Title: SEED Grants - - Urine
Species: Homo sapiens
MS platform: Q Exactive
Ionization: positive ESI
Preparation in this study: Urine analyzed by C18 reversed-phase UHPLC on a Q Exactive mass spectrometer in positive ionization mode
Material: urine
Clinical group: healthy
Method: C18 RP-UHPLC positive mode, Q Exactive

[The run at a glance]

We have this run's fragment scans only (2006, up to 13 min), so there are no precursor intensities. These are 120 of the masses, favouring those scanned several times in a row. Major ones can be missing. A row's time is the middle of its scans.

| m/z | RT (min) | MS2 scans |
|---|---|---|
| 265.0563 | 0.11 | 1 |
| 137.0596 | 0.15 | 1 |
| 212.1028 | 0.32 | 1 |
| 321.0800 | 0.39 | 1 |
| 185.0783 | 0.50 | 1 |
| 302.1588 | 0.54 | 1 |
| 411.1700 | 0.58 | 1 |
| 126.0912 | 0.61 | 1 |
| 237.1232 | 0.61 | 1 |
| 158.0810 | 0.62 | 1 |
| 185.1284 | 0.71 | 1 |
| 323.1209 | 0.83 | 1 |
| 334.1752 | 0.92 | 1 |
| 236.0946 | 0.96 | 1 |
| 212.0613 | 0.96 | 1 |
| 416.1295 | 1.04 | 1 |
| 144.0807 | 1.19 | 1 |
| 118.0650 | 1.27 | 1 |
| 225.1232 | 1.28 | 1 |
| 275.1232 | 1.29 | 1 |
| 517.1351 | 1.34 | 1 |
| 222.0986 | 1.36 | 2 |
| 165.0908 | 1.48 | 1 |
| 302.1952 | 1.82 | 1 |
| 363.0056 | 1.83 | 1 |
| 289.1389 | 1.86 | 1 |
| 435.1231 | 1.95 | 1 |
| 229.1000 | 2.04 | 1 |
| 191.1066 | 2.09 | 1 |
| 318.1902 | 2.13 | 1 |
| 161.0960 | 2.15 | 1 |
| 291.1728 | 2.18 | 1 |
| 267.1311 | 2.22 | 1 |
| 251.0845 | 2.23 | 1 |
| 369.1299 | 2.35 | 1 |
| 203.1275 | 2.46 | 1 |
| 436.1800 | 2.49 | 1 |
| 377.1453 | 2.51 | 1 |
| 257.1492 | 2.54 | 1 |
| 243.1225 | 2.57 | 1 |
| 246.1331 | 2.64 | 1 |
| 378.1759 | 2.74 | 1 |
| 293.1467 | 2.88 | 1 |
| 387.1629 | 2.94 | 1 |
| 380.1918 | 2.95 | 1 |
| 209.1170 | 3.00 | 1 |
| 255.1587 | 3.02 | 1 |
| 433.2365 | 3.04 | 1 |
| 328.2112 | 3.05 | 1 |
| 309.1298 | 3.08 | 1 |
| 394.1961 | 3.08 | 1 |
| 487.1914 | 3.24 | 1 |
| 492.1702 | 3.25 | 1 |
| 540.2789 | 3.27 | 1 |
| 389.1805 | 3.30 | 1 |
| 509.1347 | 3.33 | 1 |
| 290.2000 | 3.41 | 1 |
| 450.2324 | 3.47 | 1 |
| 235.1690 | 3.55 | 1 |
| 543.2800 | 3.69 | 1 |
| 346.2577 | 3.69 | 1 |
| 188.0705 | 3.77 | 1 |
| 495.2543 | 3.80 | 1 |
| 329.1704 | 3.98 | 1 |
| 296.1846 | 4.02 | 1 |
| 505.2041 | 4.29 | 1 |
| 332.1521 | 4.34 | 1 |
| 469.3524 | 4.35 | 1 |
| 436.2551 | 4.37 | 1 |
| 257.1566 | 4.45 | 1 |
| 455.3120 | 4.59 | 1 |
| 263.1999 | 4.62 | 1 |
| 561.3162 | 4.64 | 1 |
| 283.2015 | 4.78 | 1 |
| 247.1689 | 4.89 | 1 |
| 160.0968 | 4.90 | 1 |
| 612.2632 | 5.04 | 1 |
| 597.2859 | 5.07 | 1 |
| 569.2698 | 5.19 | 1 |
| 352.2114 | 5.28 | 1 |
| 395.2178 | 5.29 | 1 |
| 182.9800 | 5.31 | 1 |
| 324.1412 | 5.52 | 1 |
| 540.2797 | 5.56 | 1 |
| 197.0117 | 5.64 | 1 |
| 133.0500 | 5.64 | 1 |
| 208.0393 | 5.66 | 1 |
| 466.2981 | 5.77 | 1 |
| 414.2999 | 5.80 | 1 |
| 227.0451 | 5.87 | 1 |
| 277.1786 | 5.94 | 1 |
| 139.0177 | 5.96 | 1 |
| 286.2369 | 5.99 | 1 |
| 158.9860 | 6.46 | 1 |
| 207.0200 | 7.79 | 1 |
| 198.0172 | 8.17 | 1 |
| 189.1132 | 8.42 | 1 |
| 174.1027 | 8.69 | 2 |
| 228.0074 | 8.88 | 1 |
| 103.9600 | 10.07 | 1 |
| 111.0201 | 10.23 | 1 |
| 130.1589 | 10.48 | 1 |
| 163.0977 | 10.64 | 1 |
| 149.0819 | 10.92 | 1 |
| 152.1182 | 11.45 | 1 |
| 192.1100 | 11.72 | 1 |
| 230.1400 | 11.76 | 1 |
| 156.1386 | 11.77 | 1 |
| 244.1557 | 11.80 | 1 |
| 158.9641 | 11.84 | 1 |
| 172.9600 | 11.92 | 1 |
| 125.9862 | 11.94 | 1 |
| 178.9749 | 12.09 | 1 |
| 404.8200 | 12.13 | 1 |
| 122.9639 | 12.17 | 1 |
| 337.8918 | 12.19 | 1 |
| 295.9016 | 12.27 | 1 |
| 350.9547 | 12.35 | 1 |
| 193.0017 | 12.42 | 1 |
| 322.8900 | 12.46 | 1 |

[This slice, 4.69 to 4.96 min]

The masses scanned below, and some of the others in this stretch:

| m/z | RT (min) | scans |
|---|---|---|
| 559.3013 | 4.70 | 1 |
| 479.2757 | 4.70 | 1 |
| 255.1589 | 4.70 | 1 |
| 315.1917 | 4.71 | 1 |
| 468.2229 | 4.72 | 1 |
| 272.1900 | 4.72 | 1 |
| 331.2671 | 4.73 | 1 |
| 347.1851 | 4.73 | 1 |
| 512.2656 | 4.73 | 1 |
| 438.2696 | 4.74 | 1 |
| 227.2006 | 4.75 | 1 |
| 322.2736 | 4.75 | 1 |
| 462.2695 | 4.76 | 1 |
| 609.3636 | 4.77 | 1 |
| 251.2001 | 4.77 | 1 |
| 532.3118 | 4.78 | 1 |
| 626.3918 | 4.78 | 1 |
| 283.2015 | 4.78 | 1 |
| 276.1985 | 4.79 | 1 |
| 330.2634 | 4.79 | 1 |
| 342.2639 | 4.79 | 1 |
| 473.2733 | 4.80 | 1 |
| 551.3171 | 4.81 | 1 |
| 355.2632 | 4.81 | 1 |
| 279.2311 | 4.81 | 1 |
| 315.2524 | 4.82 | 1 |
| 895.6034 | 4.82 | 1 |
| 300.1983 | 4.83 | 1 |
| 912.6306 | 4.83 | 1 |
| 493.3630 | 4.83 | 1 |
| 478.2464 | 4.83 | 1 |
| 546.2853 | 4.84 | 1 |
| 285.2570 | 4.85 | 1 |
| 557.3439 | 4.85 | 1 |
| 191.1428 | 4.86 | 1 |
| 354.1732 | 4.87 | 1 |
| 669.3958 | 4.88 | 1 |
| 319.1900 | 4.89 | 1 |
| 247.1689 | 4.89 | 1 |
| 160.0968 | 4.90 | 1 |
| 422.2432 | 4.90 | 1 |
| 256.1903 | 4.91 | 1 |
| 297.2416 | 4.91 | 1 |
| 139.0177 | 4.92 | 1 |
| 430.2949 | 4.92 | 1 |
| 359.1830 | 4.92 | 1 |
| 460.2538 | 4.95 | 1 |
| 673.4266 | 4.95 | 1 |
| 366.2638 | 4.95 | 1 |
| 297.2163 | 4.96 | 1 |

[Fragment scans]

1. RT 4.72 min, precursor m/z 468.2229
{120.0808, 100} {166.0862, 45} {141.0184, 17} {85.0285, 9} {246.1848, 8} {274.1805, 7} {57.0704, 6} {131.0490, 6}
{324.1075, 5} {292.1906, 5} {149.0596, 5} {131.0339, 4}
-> C23H34NO9+; most likely C23H33NO9 as [M+H]+. No structure assigned. Likely class: Carboxylic acids and derivatives.
Chance of each structure for C23H33NO9 [M+H]+:
- CCCCCCCC(=O)NC(Cc1ccccc1)C(=O)OC1OC(C(=O)O)C(O)C(O)C1O (in silico) 0.19
- something else 0.81

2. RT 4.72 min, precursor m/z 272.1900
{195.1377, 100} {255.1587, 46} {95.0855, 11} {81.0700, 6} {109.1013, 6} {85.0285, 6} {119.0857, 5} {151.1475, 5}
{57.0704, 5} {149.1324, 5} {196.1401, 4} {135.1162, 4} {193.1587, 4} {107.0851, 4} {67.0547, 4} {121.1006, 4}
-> Fragments with one fitting formula: 109.1013 C8H13+, 95.0855 C7H11+, 81.0700 C6H9+. No confident formula. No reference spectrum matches.

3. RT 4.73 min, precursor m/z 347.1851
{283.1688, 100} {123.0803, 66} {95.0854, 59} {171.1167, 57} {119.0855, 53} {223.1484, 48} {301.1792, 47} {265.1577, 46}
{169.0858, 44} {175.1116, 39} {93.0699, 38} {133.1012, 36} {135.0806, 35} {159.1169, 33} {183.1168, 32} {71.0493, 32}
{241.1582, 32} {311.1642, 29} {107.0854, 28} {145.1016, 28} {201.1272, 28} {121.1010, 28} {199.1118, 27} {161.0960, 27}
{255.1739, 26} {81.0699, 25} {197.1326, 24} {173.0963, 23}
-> Composition C20H27O5+; not identified further.

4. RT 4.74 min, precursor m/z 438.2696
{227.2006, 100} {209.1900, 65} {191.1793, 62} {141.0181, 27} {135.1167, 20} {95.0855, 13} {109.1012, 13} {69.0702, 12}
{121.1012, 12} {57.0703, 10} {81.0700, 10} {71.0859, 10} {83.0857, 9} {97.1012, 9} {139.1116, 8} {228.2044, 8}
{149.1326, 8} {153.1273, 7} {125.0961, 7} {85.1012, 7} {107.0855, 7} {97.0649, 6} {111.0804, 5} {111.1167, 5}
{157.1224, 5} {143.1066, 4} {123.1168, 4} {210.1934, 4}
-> C20H40NO9+; most likely C20H36O9 as [M+NH4]+. No structure assigned. Likely class: Fatty Acyls.

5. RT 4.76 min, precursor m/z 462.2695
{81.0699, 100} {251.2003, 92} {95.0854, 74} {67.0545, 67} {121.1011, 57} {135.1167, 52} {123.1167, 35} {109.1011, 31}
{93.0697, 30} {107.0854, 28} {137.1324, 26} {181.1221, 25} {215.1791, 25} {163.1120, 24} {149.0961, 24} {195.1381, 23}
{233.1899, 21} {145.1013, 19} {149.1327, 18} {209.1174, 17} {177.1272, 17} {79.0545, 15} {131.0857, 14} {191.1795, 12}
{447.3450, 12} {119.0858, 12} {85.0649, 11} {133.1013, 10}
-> C22H40NO9+; most likely C22H36O9 as [M+NH4]+. No structure assigned.

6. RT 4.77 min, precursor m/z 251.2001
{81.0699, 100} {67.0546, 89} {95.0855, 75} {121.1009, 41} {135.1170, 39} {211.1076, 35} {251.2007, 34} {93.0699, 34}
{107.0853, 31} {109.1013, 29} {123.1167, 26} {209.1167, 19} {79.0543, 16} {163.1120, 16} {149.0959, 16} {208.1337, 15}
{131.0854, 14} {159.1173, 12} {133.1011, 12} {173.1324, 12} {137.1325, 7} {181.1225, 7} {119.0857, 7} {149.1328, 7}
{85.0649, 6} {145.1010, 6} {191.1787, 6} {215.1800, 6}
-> Composition C16H27O2+; not identified further. Likely class: Fatty Acyls.

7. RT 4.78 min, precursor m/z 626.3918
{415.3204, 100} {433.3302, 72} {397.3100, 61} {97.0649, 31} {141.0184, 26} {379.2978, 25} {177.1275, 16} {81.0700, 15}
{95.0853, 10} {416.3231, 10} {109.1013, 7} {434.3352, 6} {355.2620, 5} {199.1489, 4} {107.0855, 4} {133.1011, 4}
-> C33H56NO10+; most likely C33H52O10 as [M+NH4]+. No structure assigned. Likely class: Steroids and steroid derivatives.

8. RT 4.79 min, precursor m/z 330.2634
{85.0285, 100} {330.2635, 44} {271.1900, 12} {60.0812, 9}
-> [M+H]+ of CAR 11:0, C18H35NO4 (rule-based lipid annotation).

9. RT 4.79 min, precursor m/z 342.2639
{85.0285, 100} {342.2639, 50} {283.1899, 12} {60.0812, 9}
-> CAR 12:1, C19H35NO4, [M+H]+; acylcarnitine by its class-specific fragments.

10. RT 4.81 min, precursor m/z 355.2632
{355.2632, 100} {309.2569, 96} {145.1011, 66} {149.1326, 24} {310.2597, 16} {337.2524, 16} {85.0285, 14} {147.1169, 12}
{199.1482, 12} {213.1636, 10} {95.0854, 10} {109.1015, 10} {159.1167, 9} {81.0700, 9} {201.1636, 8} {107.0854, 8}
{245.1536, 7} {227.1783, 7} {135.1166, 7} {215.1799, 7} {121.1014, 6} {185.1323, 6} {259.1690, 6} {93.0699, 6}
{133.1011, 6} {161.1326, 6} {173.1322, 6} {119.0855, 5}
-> Composition C24H35O2+; not identified further. Likely class: Steroids and steroid derivatives.

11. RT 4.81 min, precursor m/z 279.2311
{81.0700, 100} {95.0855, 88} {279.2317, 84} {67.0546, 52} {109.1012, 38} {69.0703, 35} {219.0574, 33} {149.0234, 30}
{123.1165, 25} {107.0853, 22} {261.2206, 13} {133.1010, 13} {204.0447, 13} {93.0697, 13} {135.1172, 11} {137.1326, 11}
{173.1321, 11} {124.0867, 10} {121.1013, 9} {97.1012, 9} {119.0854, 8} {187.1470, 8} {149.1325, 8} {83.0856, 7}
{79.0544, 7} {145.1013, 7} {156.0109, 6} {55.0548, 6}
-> Composition C18H31O2+; not identified further. Likely class: Fatty Acyls.

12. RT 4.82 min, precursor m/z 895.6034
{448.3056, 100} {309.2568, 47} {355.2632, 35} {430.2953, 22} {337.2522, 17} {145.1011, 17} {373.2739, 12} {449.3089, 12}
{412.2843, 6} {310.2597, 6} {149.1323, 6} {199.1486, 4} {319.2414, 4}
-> Tentative composition C52H83N2O10+. Likely class: Steroids and steroid derivatives.

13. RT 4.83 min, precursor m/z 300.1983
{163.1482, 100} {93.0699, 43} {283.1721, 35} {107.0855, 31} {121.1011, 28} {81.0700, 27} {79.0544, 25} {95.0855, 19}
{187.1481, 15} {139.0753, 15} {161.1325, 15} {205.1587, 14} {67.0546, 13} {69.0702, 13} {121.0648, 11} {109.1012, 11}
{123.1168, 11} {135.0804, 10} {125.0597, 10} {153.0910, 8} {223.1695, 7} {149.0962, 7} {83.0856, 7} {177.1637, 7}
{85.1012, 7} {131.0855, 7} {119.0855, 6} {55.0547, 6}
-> Composition C16H30NO2S+; not identified further.

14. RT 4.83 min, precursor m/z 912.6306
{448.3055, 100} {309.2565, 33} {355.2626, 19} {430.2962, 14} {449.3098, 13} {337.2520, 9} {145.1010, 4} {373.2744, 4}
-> C52H86N3O10+; most likely C26H41NO5 as [2M+NH4]+. No structure assigned. Likely class: Steroids and steroid derivatives. This ion alone may not settle the call.

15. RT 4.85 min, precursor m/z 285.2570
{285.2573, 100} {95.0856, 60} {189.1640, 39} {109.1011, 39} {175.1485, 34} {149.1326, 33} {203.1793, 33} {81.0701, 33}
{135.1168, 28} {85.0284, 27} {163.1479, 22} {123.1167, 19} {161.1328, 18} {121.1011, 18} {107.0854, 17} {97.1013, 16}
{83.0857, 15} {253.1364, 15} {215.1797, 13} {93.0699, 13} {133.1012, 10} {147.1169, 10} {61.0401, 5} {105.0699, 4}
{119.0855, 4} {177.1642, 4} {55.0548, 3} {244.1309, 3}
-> Composition C21H33+; not identified further.
Chance of each structure:
- pregnanediol, CC(O)C1CCC2C3CCC4CC(O)CCC4(C)C3CCC12C as [M+H-2H2O]+ 0.13
- CC=C1CCC2C3CCC4CC(O)CCC4(C)C3CCC12C as [M+H-H2O]+ 0.03
- something else 0.84

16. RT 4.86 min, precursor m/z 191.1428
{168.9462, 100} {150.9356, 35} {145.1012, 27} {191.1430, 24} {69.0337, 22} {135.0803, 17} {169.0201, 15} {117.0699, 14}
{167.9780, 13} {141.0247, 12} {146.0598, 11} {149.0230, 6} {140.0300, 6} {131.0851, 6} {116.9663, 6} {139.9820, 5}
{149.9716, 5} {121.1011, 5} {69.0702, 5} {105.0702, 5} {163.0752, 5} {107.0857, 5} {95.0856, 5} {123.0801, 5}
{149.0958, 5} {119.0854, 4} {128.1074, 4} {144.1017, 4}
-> Precursor loses C2H6O to 145.1012, C4H8 to 135.0803. Tentative composition C13H19O+. Much of the strong signal is not assigned to this ion.

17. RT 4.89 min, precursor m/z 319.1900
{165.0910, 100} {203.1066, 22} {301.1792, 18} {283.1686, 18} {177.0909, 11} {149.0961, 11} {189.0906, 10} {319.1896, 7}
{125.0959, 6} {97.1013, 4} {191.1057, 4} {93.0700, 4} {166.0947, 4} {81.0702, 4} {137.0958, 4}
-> Composition C19H27O4+; not identified further.

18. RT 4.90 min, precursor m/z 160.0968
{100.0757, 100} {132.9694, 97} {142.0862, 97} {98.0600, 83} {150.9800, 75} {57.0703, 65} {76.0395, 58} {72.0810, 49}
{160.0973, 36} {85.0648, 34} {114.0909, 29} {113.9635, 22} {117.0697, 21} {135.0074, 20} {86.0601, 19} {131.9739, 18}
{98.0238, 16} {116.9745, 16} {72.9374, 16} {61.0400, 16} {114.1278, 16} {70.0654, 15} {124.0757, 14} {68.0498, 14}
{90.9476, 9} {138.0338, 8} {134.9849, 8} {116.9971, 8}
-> C7H14NO3+; most likely C7H13NO3 as [M+H]+. No structure assigned.
Chance of each structure for C7H13NO3 [M+H]+:
- Gly-C5:0, CCCCC(=O)NCC(=O)O 0.08
- Isovalerylglycine, CC(C)CC(=O)NCC(=O)O 0.05
- 2-methylbutyrylglycine, CCC(C)C(=O)NCC(=O)O 0.03
- something else 0.84

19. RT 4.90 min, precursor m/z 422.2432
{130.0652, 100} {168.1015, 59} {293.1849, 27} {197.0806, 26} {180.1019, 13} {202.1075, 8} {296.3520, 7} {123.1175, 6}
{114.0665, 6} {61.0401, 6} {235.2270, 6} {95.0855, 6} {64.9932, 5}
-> C25H32N3O3+; most likely C25H31N3O3 as [M+H]+. No structure assigned.

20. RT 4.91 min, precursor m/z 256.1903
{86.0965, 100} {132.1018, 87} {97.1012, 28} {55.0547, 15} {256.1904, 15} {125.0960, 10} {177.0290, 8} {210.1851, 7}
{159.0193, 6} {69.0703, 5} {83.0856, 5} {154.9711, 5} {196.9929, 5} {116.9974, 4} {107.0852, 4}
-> C14H26NO3+; most likely C14H25NO3 as [M+H]+. No structure assigned. Likely class: Carboxylic acids and derivatives.

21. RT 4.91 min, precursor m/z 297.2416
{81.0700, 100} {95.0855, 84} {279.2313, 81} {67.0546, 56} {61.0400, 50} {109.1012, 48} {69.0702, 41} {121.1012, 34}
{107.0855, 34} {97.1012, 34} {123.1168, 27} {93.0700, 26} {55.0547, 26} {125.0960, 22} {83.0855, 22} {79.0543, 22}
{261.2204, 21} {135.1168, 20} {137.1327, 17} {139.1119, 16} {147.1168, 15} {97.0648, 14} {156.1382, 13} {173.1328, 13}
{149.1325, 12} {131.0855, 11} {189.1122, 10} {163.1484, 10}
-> Composition C18H33O3+; not identified further.

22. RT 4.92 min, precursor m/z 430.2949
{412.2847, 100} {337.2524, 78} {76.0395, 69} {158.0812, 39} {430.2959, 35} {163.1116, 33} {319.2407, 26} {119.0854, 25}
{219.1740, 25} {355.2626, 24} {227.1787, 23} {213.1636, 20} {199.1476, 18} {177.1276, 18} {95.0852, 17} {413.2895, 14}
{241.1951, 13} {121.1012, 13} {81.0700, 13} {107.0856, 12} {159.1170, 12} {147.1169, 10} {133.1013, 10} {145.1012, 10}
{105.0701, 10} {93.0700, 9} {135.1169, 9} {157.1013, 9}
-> Composition C26H40NO4+; not identified further. Likely class: Steroids and steroid derivatives.

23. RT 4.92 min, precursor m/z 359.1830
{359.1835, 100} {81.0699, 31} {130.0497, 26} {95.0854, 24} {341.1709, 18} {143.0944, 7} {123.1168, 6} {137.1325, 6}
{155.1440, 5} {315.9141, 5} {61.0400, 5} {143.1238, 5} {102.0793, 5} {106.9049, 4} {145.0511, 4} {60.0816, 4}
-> Composition C19H28NaO5+; not identified further. This ion alone may not settle the call.

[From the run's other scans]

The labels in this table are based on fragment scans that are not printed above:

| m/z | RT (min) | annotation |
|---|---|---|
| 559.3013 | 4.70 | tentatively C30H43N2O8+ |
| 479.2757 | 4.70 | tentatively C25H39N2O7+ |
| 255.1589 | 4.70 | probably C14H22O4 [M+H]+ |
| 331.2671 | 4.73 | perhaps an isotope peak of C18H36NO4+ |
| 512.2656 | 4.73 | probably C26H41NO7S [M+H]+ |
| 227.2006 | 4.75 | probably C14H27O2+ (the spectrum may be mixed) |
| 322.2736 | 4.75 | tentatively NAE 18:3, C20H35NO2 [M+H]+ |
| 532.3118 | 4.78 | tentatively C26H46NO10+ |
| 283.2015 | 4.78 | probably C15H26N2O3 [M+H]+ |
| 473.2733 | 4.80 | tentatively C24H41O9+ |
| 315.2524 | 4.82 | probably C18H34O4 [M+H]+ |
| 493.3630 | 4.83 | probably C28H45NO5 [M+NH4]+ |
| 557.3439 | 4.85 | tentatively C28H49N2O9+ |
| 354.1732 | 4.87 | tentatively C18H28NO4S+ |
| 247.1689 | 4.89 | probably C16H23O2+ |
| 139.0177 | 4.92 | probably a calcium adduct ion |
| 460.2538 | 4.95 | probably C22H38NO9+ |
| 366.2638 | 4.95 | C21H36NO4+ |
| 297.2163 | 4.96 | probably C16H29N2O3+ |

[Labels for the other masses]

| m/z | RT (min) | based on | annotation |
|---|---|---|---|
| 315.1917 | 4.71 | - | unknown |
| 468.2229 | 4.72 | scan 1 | probably C23H33NO9 [M+H]+ |
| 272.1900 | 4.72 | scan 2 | unknown |
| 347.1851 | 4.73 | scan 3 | C20H27O5+ |
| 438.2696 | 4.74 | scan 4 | probably C20H36O9 [M+NH4]+ |
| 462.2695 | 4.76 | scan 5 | probably C22H36O9 [M+NH4]+ |
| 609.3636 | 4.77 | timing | probably [M+H]+ of the molecule that gives 626.3918 (C33H52O10) |
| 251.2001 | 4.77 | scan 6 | C16H27O2+ |
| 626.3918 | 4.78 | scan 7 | probably C33H52O10 [M+NH4]+ |
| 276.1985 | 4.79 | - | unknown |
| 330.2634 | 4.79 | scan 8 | CAR 11:0, C18H35NO4 [M+H]+ |
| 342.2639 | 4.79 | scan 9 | CAR 12:1, C19H35NO4 [M+H]+ |
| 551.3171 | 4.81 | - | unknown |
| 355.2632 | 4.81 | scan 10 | C24H35O2+ |
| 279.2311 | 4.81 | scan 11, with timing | probably [M+H-2H2O]+ of the molecule that gives 315.2524 (C18H34O4) |
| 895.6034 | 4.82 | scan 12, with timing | probably [2M+H]+ of the molecule that gives 912.6306 (C26H41NO5) |
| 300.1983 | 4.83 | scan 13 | C16H30NO2S+ |
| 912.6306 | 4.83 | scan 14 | probably C26H41NO5 [2M+NH4]+ |
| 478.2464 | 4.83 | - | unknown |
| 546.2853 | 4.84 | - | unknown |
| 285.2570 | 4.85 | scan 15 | C21H33+ |
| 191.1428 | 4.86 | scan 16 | tentatively C13H19O+ (the spectrum may be mixed) |
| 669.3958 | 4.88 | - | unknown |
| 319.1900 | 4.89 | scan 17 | C19H27O4+ |
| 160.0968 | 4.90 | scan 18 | probably C7H13NO3 [M+H]+ |
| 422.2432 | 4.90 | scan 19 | probably C25H31N3O3 [M+H]+ |
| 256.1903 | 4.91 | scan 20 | probably C14H25NO3 [M+H]+ |
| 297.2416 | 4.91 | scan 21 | C18H33O3+ |
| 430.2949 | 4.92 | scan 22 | C26H40NO4+ |
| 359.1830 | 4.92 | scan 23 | probably C19H28NaO5+ |
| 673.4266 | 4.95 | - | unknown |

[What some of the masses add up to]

- At 4.78 min, 2 masses probably come from one molecule, C33H52O10: 626.3918 [M+NH4]+ and 609.3636 [M+H]+.
- At 4.82 min, 2 masses probably come from one molecule, C18H34O4: 315.2524 [M+H]+ and 279.2311 [M+H-2H2O]+.
- At 4.83 min, 2 masses probably come from one molecule, C26H41NO5: 912.6306 [2M+NH4]+ and 895.6034 [2M+H]+.